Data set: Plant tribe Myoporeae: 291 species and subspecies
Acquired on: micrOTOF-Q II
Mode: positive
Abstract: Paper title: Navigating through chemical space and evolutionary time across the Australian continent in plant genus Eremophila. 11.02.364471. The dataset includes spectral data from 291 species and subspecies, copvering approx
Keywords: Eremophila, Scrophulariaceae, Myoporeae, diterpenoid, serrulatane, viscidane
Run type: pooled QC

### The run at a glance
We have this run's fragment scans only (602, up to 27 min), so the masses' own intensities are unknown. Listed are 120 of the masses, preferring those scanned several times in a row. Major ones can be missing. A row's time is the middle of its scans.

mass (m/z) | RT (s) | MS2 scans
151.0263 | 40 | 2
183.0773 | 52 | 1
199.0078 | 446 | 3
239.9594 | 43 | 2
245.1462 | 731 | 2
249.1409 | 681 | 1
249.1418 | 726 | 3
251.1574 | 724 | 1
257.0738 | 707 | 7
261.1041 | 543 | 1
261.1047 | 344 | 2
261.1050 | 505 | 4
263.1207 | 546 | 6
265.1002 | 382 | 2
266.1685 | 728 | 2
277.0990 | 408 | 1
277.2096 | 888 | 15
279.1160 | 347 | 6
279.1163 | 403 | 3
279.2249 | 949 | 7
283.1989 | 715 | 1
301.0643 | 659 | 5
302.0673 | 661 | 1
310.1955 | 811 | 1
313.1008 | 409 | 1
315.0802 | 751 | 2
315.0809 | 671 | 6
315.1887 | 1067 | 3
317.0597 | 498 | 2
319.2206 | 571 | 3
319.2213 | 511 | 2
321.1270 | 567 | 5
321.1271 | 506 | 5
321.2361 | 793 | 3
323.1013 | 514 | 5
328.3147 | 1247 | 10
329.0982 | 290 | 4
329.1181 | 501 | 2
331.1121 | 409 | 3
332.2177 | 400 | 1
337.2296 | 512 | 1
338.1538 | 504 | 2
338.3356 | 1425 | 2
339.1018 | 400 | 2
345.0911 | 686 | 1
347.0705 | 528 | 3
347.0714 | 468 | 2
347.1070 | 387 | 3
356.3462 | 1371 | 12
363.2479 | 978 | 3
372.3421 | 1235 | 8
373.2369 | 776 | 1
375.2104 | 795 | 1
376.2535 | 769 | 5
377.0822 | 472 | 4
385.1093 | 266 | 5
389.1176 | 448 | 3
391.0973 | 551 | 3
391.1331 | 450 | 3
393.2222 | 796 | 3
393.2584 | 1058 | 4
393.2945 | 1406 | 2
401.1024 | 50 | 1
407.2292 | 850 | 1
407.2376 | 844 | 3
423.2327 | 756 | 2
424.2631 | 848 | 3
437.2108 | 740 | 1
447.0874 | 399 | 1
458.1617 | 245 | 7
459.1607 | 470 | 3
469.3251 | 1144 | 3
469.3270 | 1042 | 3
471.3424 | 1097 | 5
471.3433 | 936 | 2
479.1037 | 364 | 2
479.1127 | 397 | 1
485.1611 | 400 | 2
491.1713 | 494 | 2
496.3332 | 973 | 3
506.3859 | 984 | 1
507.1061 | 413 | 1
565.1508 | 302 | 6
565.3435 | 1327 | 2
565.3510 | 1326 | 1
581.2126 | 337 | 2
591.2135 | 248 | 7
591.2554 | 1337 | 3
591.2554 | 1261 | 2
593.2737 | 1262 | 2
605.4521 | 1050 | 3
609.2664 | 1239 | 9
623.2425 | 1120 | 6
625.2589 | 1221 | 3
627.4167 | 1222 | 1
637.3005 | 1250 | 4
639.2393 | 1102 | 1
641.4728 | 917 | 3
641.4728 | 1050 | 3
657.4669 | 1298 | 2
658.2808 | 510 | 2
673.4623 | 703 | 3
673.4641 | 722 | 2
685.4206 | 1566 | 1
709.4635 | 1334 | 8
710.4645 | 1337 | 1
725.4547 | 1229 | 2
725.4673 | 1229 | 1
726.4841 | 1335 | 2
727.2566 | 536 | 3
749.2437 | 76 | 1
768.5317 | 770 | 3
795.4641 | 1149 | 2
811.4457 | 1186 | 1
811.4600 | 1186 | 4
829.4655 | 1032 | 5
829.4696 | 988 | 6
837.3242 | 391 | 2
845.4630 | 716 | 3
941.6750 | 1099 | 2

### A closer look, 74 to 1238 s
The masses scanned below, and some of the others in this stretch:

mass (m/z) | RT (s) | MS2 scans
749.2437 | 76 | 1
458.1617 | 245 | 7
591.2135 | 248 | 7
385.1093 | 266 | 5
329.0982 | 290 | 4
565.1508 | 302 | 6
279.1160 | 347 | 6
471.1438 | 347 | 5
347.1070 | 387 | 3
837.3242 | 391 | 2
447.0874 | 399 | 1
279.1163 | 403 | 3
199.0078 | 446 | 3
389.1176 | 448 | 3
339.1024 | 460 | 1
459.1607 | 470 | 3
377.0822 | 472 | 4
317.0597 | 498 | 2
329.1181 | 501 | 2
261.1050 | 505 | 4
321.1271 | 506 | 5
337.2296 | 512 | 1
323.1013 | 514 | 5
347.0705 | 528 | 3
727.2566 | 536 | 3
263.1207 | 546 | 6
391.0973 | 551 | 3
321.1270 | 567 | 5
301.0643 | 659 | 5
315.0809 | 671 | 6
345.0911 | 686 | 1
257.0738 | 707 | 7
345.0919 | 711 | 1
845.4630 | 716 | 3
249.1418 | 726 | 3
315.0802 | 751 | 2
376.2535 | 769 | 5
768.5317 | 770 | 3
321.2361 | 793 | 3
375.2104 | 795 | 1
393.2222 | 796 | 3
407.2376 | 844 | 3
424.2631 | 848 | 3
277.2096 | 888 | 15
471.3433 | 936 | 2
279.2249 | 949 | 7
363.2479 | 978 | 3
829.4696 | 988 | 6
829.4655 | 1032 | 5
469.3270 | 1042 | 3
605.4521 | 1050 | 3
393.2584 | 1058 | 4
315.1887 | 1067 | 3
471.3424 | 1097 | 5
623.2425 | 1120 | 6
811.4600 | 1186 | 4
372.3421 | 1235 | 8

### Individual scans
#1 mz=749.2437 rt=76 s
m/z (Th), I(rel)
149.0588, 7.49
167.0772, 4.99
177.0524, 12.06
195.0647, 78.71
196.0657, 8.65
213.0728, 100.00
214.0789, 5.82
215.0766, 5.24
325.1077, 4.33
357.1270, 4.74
Tentative composition C32H45O20+. This scan alone may not settle the call. Some main peaks are unassigned, so the spectrum may be mixed.

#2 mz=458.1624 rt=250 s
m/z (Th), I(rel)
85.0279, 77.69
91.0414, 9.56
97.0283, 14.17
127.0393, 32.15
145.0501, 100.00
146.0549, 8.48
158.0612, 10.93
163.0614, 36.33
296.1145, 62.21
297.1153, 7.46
[M+H]+ of C20H27NO11: amygdalin, N#CC(OC1OC(COC2OC(CO)C(O)C(O)C2O)C(O)C(O)C1O)c1ccccc1, or an isomer much like it. (p = 0.90). Likely class: Organooxygen compounds. This scan alone may not settle the call.
Ranked candidates for C20H27NO11 [M+H]+:
  amygdalin, N#CC(OC1OC(COC2OC(CO)C(O)C(O)C2O)C(O)C(O)C1O)c1ccccc1 19%
  other 81%
Peaks:
  296.1145 C14H18NO6+
  163.0614 C6H11O5+
  158.0612 C10H8NO+
  145.0501 C6H9O4+
  127.0393 C6H7O3+
  97.0283 C5H5O2+
  85.0279 C4H5O2+

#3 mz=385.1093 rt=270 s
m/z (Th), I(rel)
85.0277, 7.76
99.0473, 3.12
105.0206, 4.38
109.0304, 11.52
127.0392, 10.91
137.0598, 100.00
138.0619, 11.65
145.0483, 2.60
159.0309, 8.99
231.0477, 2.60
Likely formula C17H20O10 ([M+H]+, ion C17H21O10+). (p = 0.74). Likely class: Organooxygen compounds.
Peaks:
  137.0598 C8H9O2+
  127.0392 C6H7O3+
  85.0277 C4H5O2+

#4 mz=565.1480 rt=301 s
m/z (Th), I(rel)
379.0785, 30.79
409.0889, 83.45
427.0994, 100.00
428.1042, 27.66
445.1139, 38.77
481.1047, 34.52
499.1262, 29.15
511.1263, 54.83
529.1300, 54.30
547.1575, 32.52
Likely formula C26H28O14 ([M+H]+, ion C26H29O14+). This scan alone may not settle the call. (p = 0.88).
Peaks:
  529.1300 C26H25O12+ (loss of 2 H2O)
  511.1263 C26H23O11+ (loss of 3 H2O)
  499.1262 C25H23O11+
  445.1139 C22H21O10+
  427.0994 C22H19O9+

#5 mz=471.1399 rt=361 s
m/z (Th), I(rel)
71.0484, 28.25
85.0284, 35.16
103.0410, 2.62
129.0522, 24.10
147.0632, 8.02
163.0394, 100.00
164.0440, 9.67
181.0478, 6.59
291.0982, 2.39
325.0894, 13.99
Likely metal adduct ion. (p = 0.58)

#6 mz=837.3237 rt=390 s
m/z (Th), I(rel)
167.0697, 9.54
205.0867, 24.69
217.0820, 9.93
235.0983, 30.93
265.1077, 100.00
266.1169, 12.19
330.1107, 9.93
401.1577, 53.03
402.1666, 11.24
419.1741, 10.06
Composition C44H53O16+; not identified further. This scan alone may not settle the call. (p = 0.98).
Peaks:
  265.1077 C14H17O5+
  235.0983 C13H15O4+
  205.0867 C12H13O3+
  167.0697 C9H11O3+

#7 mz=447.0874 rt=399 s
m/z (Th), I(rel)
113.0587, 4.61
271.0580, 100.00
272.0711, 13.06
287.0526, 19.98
Tentatively apigenin-7-O-glucuronide, O=C(O)C1OC(Oc2cc(O)c3c(=O)cc(-c4ccc(O)cc4)oc3c2)C(O)C(O)C1O or a related isomer (C21H18O11, [M+H]+). (p = 0.67). Likely class: Flavonoids. This scan alone may not settle the call.
Ranked candidates for C21H18O11 [M+H]+:
  apigenin-7-O-glucuronide, O=C(O)C1OC(Oc2cc(O)c3c(=O)cc(-c4ccc(O)cc4)oc3c2)C(O)C(O)C1O 15%
  baicalin, O=C(O)C1OC(Oc2cc3oc(-c4ccccc4)cc(=O)c3c(O)c2O)C(O)C(O)C1O 7%
  other 78%
Peaks:
  287.0526 C15H11O6+
  271.0580 C15H11O5+
  113.0587 C6H9O2+

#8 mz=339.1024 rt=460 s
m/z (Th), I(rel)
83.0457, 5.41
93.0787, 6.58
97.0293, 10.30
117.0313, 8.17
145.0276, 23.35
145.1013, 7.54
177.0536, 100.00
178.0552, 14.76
Tentative composition C16H19O8+. (p = 0.79). Likely class: Cinnamic acids and derivatives.
Peaks:
  177.0536 C10H9O3+
  145.1013 C11H13+
  145.0276 C9H5O2+
  97.0293 C5H5O2+

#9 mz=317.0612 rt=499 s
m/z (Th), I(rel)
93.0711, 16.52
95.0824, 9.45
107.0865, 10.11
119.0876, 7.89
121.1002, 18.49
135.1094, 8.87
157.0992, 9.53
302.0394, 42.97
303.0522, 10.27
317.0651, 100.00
Tentative composition C16H13O7+. This scan alone may not settle the call.

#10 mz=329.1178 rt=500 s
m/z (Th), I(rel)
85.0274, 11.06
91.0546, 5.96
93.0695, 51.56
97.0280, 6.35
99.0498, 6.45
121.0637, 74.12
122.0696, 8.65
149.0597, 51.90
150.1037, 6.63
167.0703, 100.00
Likely formula C15H20O8 ([M+H]+, ion C15H21O8+). (p = 0.72). Likely class: Prenol lipids.
Peaks:
  167.0703 C9H11O3+
  149.0597 C9H9O2+
  121.0637 C8H9O+
  97.0280 C5H5O2+
  93.0695 C7H9+
  91.0546 C7H7+
  85.0274 C4H5O2+

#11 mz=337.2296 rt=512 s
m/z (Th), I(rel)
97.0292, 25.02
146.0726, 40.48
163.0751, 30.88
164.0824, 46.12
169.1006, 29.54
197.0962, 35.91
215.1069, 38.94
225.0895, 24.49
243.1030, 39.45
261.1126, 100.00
Likely calcium adduct ion: CaC18H35NO2+. (p = 0.53)

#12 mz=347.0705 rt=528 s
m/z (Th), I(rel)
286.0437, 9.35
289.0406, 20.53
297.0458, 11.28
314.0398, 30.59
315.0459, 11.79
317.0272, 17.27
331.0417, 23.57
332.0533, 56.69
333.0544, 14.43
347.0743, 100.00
Likely metal adduct ion. (p = 0.75)

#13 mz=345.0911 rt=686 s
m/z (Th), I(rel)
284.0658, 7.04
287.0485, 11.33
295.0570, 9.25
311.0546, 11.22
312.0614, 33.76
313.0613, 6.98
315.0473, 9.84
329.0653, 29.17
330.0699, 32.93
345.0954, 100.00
Tentative composition C18H17O7+. (p = 0.80).
Peaks:
  345.0954 C18H17O7+ (precursor)
  329.0653 C17H13O7+ (loss of CH4)
  315.0473 C16H11O7+ (loss of C2H6)
  311.0546 C17H11O6+
  295.0570 C17H11O5+

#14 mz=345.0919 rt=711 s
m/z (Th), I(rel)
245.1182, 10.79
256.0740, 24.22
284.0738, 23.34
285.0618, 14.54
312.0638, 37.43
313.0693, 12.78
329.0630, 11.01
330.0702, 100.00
Tentative composition C18H17O7+. (p = 0.80).
Ranked candidates for C18H16O7 [M+H]+:
  Nevadensin, COc1ccc(-c2cc(=O)c3c(O)c(OC)c(O)c(OC)c3o2)cc1 6%
  COc1cccc(-c2oc3cc(O)cc(O)c3c(=O)c2OC)c1OC 4%
  other 90%
Peaks:
  329.0630 C17H13O7+ (loss of CH4)
  245.1182 C15H17O3+ (loss of C3O4)

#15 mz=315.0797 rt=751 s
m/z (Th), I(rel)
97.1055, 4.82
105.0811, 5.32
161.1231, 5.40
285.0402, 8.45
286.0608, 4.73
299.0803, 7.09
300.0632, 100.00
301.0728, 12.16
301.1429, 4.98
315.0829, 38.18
Likely metal adduct ion. (p = 0.62)

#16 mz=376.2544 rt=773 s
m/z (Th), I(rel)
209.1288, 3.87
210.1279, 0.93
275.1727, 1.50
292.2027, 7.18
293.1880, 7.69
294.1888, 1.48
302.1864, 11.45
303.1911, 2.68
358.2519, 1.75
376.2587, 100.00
Tentative composition C21H34N3O3+. (p = 0.63).
Ranked candidates for C21H33N3O3 [M+H]+:
  CC(C)(C)C(=O)Nc1cc(NC(=O)C(C)(C)C)cc(NC(=O)C(C)(C)C)c1 43%
  CC(C)CC(=O)Nc1cc(NC(=O)C(C)(C)C)cc(NC(=O)C(C)(C)C)c1 4%
  other 53%
Peaks:
  376.2587 C21H34N3O3+ (precursor)
  358.2519 C21H32N3O2+ (loss of H2O)
  302.1864 C17H24N3O2+ (loss of C4H10O)
  275.1727 C16H23N2O2+
  209.1288 C11H17N2O2+

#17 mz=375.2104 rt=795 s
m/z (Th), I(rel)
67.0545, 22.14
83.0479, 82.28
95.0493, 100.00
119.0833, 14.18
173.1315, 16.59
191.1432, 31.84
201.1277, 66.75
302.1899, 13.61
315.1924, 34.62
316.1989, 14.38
Tentative composition C29H27+. May be an in-source fragment. Some main peaks are unassigned, so the spectrum may be mixed.

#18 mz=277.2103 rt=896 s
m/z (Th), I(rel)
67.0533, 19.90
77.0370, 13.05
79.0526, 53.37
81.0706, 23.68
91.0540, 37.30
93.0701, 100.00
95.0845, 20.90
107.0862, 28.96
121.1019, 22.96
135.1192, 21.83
Tentative composition C16H30NaO2+. This scan alone may not settle the call. (p = 0.53).
Peaks:
  121.1019 C9H13+
  107.0862 C8H11+
  93.0701 C7H9+
  91.0540 C7H7+
  81.0706 C6H9+

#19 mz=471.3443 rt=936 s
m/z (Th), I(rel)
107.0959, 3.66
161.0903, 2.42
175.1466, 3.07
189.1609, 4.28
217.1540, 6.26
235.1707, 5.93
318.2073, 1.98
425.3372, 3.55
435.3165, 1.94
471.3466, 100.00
Likely formula C30H46O4 ([M+H]+, ion C30H47O4+).

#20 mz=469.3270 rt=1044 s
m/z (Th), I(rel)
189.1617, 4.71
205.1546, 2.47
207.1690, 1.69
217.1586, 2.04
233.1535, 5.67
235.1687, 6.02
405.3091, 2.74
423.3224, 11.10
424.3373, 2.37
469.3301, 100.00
Tentative composition C30H45O4+. (p = 0.79).
Peaks:
  469.3301 C30H45O4+ (precursor)
  423.3224 C29H43O2+ (loss of CH2O2)
  235.1687 C15H23O2+
  233.1535 C15H21O2+
  217.1586 C15H21O+
  189.1617 C14H21+

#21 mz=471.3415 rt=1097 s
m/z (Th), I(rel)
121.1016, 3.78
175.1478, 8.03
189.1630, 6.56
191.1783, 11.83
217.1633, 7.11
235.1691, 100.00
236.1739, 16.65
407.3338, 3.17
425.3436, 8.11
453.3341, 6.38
Tentative composition C30H47O4+. This scan alone may not settle the call. (p = 0.86).
Peaks:
  453.3341 C30H45O3+ (loss of H2O)
  425.3436 C29H45O2+ (loss of CH2O2)
  235.1691 C15H23O2+
  191.1783 C14H23+
  189.1630 C14H21+
  175.1478 C13H19+

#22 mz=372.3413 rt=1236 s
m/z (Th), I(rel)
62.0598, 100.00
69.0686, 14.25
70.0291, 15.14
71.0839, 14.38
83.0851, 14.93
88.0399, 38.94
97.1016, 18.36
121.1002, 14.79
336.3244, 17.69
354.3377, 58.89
Likely formula C22H45NO3 ([M+H]+, ion C22H46NO3+). (p = 0.74).
Peaks:
  354.3377 C22H44NO2+ (loss of H2O)
  336.3244 C22H42NO+ (loss of 2 H2O)
  121.1002 C9H13+
  97.1016 C7H13+
  88.0399 C3H6NO2+
  83.0851 C6H11+
  71.0839 C5H11+
  70.0291 C3H4NO+
  69.0686 C5H9+
  62.0598 C2H8NO+

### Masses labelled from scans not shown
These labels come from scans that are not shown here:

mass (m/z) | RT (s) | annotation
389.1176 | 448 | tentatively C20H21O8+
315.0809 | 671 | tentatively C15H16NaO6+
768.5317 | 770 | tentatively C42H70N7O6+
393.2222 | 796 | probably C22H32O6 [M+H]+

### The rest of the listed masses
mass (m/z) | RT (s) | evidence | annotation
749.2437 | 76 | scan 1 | tentatively C32H45O20+ (the spectrum may be mixed)
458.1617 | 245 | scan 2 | likely amygdalin or an isomer, C20H27NO11 [M+H]+
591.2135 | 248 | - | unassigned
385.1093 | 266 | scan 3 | probably C17H20O10 [M+H]+
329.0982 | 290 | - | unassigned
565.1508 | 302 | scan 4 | probably C26H28O14 [M+H]+
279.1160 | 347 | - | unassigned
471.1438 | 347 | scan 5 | probably a metal adduct ion
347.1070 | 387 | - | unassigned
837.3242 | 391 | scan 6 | probably C44H53O16+
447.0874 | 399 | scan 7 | tentatively apigenin-7-O-glucuronide or an isomer, C21H18O11 [M+H]+
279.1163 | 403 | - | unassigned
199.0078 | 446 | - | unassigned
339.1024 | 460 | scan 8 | tentatively C16H19O8+
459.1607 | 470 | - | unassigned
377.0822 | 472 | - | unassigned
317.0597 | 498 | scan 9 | tentatively C16H13O7+
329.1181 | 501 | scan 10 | probably C15H20O8 [M+H]+
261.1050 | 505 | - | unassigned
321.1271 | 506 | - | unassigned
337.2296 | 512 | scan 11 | probably a calcium adduct ion
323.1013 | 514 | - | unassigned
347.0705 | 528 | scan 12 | probably a metal adduct ion
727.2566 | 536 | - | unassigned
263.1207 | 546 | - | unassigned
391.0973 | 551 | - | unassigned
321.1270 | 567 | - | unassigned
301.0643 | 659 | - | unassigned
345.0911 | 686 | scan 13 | tentatively C18H17O7+
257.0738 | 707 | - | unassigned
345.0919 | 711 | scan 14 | tentatively C18H17O7+
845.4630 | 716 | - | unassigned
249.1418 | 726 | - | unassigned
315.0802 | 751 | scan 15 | probably a metal adduct ion
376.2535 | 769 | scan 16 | tentatively C21H34N3O3+
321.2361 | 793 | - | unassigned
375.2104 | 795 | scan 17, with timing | tentatively C29H27+ (the spectrum may be mixed), though it may just be [M+H-H2O]+ of the molecule that gives 393.2222 (C22H32O6)
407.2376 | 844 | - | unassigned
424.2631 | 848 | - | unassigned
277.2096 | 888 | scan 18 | tentatively C16H30NaO2+
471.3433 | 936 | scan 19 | probably C30H46O4 [M+H]+
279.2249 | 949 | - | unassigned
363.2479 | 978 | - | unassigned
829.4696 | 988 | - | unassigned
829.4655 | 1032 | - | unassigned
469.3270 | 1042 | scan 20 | tentatively C30H45O4+
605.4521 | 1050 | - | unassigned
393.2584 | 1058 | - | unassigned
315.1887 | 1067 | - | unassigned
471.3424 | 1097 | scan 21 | tentatively C30H47O4+
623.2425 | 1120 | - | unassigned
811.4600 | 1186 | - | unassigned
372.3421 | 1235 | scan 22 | probably C22H45NO3 [M+H]+